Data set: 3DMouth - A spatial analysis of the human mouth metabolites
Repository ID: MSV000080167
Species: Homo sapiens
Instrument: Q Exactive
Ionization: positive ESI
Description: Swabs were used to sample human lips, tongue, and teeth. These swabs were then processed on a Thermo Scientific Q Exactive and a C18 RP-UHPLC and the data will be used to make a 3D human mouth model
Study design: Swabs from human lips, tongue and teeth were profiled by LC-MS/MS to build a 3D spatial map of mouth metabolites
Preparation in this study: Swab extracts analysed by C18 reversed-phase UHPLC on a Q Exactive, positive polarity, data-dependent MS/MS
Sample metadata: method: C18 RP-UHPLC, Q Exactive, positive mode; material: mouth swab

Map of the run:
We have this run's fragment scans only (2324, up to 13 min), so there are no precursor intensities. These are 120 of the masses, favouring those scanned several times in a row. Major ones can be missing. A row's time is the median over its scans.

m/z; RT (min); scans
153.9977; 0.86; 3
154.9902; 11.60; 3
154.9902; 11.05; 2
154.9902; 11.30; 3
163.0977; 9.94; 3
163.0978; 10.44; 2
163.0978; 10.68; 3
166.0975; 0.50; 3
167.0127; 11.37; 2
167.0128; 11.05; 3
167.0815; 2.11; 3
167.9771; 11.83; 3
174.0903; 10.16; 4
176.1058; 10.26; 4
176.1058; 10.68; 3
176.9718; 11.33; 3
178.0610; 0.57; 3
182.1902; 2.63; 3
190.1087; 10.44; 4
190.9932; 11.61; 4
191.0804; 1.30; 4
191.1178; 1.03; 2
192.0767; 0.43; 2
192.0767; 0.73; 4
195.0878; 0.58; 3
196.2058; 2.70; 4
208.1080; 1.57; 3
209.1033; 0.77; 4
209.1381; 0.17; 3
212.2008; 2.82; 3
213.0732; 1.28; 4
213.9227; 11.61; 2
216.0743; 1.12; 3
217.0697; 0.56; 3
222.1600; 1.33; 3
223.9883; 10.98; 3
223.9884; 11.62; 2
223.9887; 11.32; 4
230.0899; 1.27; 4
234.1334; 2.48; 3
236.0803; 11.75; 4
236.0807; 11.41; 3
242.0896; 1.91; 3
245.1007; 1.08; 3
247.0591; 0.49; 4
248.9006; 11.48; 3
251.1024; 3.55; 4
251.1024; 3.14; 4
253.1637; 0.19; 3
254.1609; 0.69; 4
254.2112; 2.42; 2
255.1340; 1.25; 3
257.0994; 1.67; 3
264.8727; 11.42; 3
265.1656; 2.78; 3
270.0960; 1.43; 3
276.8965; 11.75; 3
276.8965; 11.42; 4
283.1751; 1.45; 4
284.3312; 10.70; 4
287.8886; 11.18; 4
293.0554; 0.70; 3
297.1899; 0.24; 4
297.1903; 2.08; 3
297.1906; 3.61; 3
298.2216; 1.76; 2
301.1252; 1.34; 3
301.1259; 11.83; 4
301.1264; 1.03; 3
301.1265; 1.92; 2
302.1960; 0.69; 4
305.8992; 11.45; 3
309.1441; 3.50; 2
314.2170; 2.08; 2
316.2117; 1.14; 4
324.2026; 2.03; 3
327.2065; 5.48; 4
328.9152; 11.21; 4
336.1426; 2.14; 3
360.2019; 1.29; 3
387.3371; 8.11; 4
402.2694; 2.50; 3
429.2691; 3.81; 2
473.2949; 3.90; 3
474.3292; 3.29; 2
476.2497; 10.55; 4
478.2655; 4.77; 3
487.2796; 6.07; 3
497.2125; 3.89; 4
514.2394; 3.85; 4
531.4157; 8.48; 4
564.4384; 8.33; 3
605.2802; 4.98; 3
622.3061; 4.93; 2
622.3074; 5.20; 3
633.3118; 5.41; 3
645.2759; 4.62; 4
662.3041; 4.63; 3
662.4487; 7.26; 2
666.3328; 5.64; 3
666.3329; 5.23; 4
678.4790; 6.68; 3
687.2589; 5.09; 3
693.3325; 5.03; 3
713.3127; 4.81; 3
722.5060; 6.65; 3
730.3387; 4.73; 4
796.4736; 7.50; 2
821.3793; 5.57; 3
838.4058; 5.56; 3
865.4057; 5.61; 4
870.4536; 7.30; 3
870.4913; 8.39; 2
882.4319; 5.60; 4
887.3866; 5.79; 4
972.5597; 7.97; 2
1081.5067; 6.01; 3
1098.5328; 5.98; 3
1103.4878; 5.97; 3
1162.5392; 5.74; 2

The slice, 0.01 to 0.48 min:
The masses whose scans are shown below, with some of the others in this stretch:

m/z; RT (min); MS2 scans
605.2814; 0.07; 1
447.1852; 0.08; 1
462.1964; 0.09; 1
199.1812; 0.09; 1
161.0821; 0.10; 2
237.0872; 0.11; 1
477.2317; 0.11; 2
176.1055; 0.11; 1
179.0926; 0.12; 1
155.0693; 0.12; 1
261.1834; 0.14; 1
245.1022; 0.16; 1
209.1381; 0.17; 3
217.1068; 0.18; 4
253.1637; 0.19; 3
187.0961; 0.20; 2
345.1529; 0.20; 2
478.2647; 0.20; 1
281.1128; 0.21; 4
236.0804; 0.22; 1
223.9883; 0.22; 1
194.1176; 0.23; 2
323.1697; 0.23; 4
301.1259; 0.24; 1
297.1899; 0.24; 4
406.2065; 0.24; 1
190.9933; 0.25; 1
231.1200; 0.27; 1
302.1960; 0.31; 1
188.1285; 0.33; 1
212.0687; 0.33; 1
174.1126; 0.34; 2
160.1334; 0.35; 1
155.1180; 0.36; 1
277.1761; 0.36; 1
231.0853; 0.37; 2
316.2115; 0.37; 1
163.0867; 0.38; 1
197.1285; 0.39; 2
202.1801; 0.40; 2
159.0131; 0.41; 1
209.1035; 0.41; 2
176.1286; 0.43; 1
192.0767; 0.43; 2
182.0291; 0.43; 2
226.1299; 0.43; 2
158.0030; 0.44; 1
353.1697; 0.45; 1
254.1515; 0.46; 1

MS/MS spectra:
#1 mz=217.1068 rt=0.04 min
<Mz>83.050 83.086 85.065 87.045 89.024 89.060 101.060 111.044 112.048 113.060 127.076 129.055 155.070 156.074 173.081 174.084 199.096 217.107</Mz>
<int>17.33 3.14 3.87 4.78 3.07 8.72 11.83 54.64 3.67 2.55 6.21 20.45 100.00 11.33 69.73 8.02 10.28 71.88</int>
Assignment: Ion formula C10H17O5+; adduct and structure open. Possibly formed in the source.
Peak assignments:
83.050 C5H7O+
87.045 C4H7O2+
89.060 C4H9O2+
101.060 C5H9O2+
111.044 C6H7O2+
127.076 C7H11O2+
129.055 C6H9O3+
173.081 C8H13O4+
199.096 C10H15O4+
217.107 precursor

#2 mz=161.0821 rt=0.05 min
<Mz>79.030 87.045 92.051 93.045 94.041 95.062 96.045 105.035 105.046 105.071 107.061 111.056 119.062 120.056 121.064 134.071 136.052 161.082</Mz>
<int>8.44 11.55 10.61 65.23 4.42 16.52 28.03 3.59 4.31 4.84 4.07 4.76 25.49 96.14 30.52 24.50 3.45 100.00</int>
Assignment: Ion formula C8H9N4+; adduct and structure open.
Peak assignments:
79.030 C4H3N2+
92.051 C6H6N+
93.045 C5H5N2+
94.041 C4H4N3+
95.062 C5H7N2+
105.046 C6H5N2+
107.061 C6H7N2+
119.062 C7H7N2+
120.056 C6H6N3+
134.071 C7H8N3+
161.082 precursor

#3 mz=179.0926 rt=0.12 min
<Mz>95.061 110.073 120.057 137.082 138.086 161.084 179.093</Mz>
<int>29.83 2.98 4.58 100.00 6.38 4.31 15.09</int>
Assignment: C8H11N4O+; most likely C8H10N4O as [M+H]+. No structure assigned.
Peak assignments:
95.061 C5H7N2+
137.082 C6H9N4+
161.084 C8H9N4+
179.093 precursor

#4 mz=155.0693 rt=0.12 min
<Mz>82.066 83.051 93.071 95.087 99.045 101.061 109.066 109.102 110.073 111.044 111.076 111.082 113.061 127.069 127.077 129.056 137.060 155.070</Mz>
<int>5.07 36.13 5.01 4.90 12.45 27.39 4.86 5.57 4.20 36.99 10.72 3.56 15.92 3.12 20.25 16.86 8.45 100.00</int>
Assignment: Ion formula C8H11O3+; adduct and structure open. Possibly formed in the source.
Peak assignments:
83.051 C5H7O+
93.071 C7H9+
99.045 C5H7O2+
101.061 C5H9O2+
109.066 C7H9O+
111.044 C6H7O2+
111.082 C7H11O+
113.061 C6H9O2+
127.077 C7H11O2+
129.056 C6H9O3+
137.060 C8H9O2+

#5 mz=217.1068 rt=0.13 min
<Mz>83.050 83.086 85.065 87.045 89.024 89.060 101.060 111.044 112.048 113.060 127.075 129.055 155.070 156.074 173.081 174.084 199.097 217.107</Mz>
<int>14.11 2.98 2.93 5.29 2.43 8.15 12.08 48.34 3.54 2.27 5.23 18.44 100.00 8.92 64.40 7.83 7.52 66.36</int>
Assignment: Ion formula C10H17O5+; adduct and structure open. Possibly formed in the source.
Peak assignments:
83.050 C5H7O+
87.045 C4H7O2+
89.060 C4H9O2+
101.060 C5H9O2+
111.044 C6H7O2+
127.075 C7H11O2+
129.055 C6H9O3+
173.081 C8H13O4+
199.097 C10H15O4+
217.107 precursor

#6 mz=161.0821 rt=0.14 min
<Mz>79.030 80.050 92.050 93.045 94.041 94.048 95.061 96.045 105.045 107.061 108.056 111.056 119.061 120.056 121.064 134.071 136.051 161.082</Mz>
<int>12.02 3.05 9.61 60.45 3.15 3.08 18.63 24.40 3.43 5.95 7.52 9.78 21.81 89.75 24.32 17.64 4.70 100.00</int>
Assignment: Ion formula C8H9N4+; adduct and structure open.
Peak assignments:
79.030 C4H3N2+
92.050 C6H6N+
93.045 C5H5N2+
95.061 C5H7N2+
107.061 C6H7N2+
108.056 C5H6N3+
119.061 C7H7N2+
120.056 C6H6N3+
134.071 C7H8N3+
161.082 precursor

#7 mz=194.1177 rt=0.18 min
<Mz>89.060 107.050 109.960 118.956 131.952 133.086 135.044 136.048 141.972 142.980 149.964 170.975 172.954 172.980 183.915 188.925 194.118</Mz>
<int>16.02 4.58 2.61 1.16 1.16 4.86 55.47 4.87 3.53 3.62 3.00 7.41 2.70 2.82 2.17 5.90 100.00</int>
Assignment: Ion formula C11H16NO2+; adduct and structure open.
Peak assignments:
107.050 C7H7O+
135.044 C8H7O2+
194.118 precursor

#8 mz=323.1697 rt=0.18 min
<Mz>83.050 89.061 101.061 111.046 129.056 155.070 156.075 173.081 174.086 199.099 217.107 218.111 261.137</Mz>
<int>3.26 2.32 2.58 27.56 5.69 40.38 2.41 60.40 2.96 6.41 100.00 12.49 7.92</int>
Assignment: Ion formula C14H27O8+; adduct and structure open. Likely class: Fatty Acyls.
Peak assignments:
111.046 C6H7O2+
129.056 C6H9O3+
173.081 C8H13O4+
217.107 C10H17O5+

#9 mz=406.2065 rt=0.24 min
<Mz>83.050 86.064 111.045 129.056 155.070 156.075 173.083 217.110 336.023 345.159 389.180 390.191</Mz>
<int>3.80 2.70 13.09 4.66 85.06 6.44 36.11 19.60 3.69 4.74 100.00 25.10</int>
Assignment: Ion formula C18H32NO9+; adduct and structure open. Likely class: Carboxylic acids and derivatives.
Peak assignments:
111.045 C6H7O2+
129.056 C6H9O3+
345.159 C16H25O8+
389.180 C18H29O9+

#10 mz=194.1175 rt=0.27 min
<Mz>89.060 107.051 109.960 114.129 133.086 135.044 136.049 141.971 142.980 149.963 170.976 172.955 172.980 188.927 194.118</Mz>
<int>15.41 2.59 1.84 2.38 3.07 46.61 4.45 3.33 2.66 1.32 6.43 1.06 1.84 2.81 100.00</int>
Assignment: Ion formula C11H16NO2+; adduct and structure open.
Peak assignments:
107.051 C7H7O+
135.044 C8H7O2+
194.118 precursor

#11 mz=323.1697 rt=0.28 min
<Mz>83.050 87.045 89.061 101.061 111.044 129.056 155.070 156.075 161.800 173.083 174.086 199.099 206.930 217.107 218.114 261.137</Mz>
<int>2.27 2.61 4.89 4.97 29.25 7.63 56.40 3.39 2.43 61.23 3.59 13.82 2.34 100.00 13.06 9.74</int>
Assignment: Ion formula C14H27O8+; adduct and structure open. Likely class: Fatty Acyls.
Peak assignments:
89.061 C4H9O2+
101.061 C5H9O2+
111.044 C6H7O2+
129.056 C6H9O3+
217.107 C10H17O5+

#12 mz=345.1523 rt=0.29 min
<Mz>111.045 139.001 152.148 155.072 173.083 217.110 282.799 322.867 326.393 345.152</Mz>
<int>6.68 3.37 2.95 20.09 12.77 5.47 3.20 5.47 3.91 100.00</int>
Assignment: Ion formula C14H26NaO8+; adduct and structure open. Likely class: Fatty Acyls. Another ion of the same compound would help confirm this.
Peak assignments:
111.045 C6H7O2+
139.001 C4H4NaO4+
173.083 C8H13O4+
217.110 C10H17O5+
345.152 precursor

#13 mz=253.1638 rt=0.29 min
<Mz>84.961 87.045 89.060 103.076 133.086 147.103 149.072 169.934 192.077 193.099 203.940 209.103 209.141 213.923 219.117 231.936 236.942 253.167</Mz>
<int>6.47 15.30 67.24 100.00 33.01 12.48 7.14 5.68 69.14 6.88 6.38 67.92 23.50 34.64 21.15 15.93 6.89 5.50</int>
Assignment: C11H25O6+; most likely C11H24O6 as [M+H]+. No structure assigned. Likely class: Organooxygen compounds.
Peak assignments:
87.045 C4H7O2+
89.060 C4H9O2+
103.076 C5H11O2+
147.103 C7H15O3+
209.103 C8H17O6+
253.167 precursor
Candidates for C11H24O6 [M+H]+, with the chance of each:
2,5,8,11,14-Pentaoxahexadecan-16-ol, COCCOCCOCCOCCOCCO, p=0.11
not listed, p=0.89

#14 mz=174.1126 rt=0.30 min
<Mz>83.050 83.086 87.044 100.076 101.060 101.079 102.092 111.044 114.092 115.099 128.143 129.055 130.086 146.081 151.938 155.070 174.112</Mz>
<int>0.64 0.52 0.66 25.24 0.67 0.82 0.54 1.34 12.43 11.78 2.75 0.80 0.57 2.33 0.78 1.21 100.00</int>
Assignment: Ion formula C8H16NO3+; adduct and structure open.
Peak assignments:
100.076 C5H10NO+
111.044 C6H7O2+
114.092 C6H12NO+
146.081 C6H12NO3+
174.112 precursor

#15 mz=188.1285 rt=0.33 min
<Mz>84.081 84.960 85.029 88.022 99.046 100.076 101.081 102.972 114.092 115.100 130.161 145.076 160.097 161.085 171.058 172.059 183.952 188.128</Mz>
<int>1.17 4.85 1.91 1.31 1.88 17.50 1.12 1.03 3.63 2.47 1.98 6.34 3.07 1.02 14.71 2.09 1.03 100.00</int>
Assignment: Ion formula probably C9H18NO3+.
Peak assignments:
84.081 C5H10N+
85.029 C4H5O2+
99.046 C5H7O2+
100.076 C5H10NO+
114.092 C6H12NO+
160.097 C7H14NO3+
188.128 precursor

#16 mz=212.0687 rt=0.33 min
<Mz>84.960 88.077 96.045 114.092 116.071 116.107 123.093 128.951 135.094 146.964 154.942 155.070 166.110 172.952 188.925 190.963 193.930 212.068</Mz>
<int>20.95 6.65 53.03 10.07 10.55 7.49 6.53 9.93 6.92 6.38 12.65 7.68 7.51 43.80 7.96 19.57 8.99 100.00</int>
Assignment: Ion formula probably C8H15KNO3+. Another ion of the same compound would help confirm this.

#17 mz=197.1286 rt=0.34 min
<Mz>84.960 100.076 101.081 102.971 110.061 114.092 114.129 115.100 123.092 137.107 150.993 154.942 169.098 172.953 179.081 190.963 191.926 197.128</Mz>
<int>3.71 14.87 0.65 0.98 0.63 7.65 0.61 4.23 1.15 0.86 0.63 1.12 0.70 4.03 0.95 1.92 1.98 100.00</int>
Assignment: Ion formula C10H17N2O2+; adduct and structure open.
Peak assignments:
100.076 C5H10NO+
110.061 C6H8NO+
114.092 C6H12NO+
114.129 C7H16N+
123.092 C7H11N2+
137.107 C8H13N2+
169.098 C8H13N2O2+
197.128 precursor

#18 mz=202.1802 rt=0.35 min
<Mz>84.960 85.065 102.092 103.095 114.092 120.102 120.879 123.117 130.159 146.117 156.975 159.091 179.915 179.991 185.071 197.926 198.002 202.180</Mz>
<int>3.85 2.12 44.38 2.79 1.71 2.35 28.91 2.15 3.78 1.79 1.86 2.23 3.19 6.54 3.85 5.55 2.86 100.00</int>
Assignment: [M+H]+ of C11H23NO2; a weak lead is 4-Hydroxy-1-(2-hydroxyethyl)-2,2,6,6-tetramethylpiperidine, CC1(C)CC(O)CC(C)(C)N1CCO or something close to it.
Peak assignments:
85.065 C5H9O+
102.092 C5H12NO+
120.102 C5H14NO2+
123.117 C9H15+
130.159 C8H20N+
146.117 C7H16NO2+
202.180 precursor
Candidates for C11H23NO2 [M+H]+, with the chance of each:
4-Hydroxy-1-(2-hydroxyethyl)-2,2,6,6-tetramethylpiperidine, CC1(C)CC(O)CC(C)(C)N1CCO, p=0.28
not listed, p=0.72

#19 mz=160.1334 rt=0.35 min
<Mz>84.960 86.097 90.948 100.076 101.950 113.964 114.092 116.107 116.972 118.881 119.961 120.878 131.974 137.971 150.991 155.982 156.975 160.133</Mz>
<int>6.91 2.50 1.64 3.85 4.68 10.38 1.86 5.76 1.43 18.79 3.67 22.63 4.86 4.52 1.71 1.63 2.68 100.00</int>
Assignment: Ion formula C8H18NO2+; adduct and structure open.

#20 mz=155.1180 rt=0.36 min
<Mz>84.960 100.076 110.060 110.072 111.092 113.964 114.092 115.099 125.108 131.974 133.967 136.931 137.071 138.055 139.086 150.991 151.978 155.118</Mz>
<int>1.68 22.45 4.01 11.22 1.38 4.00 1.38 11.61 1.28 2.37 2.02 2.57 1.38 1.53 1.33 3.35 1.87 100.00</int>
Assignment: C8H15N2O+; most likely C8H14N2O as [M+H]+. No structure assigned.
Peak assignments:
100.076 C5H10NO+
110.060 C6H8NO+
111.092 C6H11N2+
114.092 C6H12NO+
125.108 C7H13N2+
139.086 C7H11N2O+
155.118 precursor

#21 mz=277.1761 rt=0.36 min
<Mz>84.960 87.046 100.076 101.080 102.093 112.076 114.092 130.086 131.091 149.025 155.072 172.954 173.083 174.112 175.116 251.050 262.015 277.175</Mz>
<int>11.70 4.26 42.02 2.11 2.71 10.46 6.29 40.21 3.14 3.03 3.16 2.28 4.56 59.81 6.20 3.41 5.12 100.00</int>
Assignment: C12H25N2O5+; most likely C12H24N2O5 as [M+H]+. No structure assigned. Likely class: Oxazinanes.
Peak assignments:
87.046 C4H7O2+
100.076 C5H10NO+
102.093 C5H12NO+
112.076 C6H10NO+
114.092 C6H12NO+
130.086 C6H12NO2+
149.025 C8H5O3+
173.083 C8H13O4+
174.112 C8H16NO3+
277.175 precursor
Candidates for C12H24N2O5 [M+H]+, with the chance of each:
[O-][N+]1(CCOCC[N+]2([O-])CCOCC2)CCOCC1 (in silico), p=0.15
4-[2-(2-morpholin-4-yloxyethoxy)ethoxy]morpholine, C(CON1CCOCC1)OCCON1CCOCC1, p=0.04
not listed, p=0.81

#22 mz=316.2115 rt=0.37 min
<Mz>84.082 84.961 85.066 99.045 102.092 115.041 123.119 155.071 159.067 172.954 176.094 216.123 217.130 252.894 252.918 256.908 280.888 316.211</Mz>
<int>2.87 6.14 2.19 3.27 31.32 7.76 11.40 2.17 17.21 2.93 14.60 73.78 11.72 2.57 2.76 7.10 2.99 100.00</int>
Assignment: Tentatively COC(=O)CCC(=O)OCCN1C(C)(C)CC(O)CC1(C)C (C16H29NO5, [M+H]+).
Peak assignments:
99.045 C5H7O2+
102.092 C5H12NO+
115.041 C5H7O3+
123.119 C9H15+
216.123 C10H18NO4+
316.211 precursor
Candidates for C16H29NO5 [M+H]+, with the chance of each:
COC(=O)CCC(=O)OCCN1C(C)(C)CC(O)CC1(C)C, p=0.62
C=C(CC(=O)OC)OOCCN1C(C)(C)CC(O)CC1(C)C, p=0.06
COC(=O)CCC(=O)OCCN1C(C)(C)CCC(O)C1(C)C, p=0.03
not listed, p=0.29

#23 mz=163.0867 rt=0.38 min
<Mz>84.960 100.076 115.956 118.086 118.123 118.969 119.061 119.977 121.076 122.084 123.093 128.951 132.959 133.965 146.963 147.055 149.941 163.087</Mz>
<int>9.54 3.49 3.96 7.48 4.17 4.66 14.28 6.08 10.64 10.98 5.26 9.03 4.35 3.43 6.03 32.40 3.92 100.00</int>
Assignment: C9H11N2O+; most likely C9H10N2O as [M+H]+. No structure assigned.
Peak assignments:
119.061 C7H7N2+
121.076 C7H9N2+
147.055 C8H7N2O+
163.087 precursor

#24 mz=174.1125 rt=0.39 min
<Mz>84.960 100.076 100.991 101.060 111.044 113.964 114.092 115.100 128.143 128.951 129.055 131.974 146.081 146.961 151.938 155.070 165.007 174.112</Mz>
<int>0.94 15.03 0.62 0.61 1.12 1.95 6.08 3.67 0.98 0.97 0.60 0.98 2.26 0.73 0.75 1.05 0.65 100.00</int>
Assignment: Ion formula C8H16NO3+; adduct and structure open.
Peak assignments:
100.076 C5H10NO+
101.060 C5H9O2+
111.044 C6H7O2+
114.092 C6H12NO+
146.081 C6H12NO3+
174.112 precursor

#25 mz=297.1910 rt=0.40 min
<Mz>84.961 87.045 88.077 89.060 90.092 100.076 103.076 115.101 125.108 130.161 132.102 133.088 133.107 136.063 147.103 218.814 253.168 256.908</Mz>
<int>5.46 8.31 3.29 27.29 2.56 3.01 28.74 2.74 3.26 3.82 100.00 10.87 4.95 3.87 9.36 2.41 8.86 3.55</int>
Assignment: Ion formula probably C13H29O7+. Some main peaks are unassigned, so the spectrum may be mixed.

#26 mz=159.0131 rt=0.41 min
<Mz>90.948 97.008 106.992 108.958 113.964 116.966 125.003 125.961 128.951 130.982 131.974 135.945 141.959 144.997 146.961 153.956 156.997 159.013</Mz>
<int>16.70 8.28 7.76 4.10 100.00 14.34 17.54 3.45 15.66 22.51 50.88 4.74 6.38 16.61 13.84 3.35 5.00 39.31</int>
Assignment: Likely inorganic or metal-containing ion.

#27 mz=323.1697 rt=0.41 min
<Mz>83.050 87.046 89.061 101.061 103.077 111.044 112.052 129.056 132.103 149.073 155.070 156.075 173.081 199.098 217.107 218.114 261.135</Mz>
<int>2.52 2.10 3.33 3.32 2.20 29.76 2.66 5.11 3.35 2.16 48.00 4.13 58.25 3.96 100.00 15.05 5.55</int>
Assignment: Ion formula C14H27O8+; adduct and structure open. Likely class: Fatty Acyls.
Peak assignments:
111.044 C6H7O2+
129.056 C6H9O3+
173.081 C8H13O4+
217.107 C10H17O5+
261.135 C12H21O6+

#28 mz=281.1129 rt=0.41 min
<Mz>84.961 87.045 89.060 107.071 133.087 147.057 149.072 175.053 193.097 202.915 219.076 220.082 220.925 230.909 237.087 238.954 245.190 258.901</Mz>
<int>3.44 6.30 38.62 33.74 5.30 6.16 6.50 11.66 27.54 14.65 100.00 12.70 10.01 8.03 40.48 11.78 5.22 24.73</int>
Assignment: Ion formula probably C13H17N2O5+.
Peak assignments:
87.045 C4H7O2+
89.060 C4H9O2+
107.071 C4H11O3+
147.057 C8H7N2O+
149.072 C8H9N2O+
193.097 C10H13N2O2+
219.076 C11H11N2O3+
237.087 C11H13N2O4+

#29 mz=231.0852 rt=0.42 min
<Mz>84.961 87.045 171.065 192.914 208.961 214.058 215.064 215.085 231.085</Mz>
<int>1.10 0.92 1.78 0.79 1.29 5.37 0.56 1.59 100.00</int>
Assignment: Ion formula C9H12N4NaO2+; adduct and structure open. Another ion of the same compound would help confirm this.
Peak assignments:
87.045 C4H7O2+
171.065 C7H8N4Na+
214.058 C9H9N3NaO2+
231.085 precursor

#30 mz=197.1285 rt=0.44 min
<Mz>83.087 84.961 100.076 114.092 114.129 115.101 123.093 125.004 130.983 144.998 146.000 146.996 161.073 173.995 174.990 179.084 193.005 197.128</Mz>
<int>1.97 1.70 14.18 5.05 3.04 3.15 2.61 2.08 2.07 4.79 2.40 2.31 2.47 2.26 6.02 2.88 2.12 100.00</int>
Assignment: Ion formula probably C10H17N2O2+.

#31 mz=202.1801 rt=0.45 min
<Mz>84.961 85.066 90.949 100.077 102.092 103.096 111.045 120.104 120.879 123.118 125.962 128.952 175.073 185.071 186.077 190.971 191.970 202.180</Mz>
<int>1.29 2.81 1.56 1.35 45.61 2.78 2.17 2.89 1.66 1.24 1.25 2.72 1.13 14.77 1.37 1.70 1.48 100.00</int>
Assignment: Ion formula C11H24NO2+; adduct and structure open.
Peak assignments:
85.066 C5H9O+
102.092 C5H12NO+
120.104 C5H14NO2+
202.180 precursor
Candidates for C11H23NO2 [M+H]+, with the chance of each:
4-Hydroxy-1-(2-hydroxyethyl)-2,2,6,6-tetramethylpiperidine, CC1(C)CC(O)CC(C)(C)N1CCO, p=0.11
not listed, p=0.89

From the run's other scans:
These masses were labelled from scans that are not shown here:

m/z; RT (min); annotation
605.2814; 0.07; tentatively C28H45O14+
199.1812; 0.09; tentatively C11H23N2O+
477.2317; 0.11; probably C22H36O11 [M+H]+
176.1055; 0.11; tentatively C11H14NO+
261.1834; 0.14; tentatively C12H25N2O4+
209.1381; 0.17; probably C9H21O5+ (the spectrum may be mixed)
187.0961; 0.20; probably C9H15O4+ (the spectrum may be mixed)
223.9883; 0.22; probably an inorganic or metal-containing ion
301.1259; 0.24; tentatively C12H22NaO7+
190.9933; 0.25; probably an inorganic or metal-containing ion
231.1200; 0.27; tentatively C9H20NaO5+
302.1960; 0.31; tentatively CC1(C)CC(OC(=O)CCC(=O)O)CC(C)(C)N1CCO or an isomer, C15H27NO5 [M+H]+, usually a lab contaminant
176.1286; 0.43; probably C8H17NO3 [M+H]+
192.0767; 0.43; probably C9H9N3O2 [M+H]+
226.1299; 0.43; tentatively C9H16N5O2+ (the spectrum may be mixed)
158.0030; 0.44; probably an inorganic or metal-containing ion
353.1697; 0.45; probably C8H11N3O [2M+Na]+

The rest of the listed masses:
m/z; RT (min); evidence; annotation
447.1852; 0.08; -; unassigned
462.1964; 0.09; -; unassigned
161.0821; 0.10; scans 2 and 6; C8H9N4+
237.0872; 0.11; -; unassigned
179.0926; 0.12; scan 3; probably C8H10N4O [M+H]+
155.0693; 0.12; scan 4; C8H11O3+
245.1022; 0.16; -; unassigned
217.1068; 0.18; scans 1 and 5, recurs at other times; C10H17O5+ (perhaps background, or a peak's tail)
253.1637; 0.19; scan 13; probably C11H24O6 [M+H]+
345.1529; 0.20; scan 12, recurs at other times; probably C14H26NaO8+ (perhaps background, or a peak's tail)
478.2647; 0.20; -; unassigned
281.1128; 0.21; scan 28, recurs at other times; tentatively C13H17N2O5+ (perhaps background, or a peak's tail)
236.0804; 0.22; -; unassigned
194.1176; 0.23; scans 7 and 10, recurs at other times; C11H16NO2+ (perhaps background, or a peak's tail)
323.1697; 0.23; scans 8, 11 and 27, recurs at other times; C14H27O8+ (perhaps background, or a peak's tail)
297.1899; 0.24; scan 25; tentatively C13H29O7+ (the spectrum may be mixed)
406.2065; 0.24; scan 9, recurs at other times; C18H32NO9+ (perhaps background, or a peak's tail)
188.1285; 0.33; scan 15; tentatively C9H18NO3+
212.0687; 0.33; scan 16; tentatively C8H15KNO3+
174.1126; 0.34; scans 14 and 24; C8H16NO3+
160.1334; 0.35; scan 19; probably C8H18NO2+
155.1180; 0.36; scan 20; probably C8H14N2O [M+H]+
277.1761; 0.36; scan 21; probably C12H24N2O5 [M+H]+
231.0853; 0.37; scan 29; probably C9H12N4NaO2+
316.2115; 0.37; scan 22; tentatively COC(=O)CCC(=O)OCCN1C(C)(C)CC(O)CC1(C)C, C16H29NO5 [M+H]+, usually a lab contaminant
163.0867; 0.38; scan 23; probably C9H10N2O [M+H]+
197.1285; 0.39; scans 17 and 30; C10H17N2O2+
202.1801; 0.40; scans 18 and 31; tentatively 4-Hydroxy-1-(2-hydroxyethyl)-2,2,6,6-tetramethylpiperidine or an isomer, C11H23NO2 [M+H]+, usually a lab contaminant
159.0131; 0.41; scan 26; probably an inorganic or metal-containing ion
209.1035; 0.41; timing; probably [M+NH4]+ of the molecule that gives 192.0767 (C9H9N3O2)
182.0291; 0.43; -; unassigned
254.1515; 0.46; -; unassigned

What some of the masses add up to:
- At 0.43 min, 2 masses probably come from one molecule, C9H9N3O2: 192.0767 [M+H]+ and 209.1035 [M+NH4]+.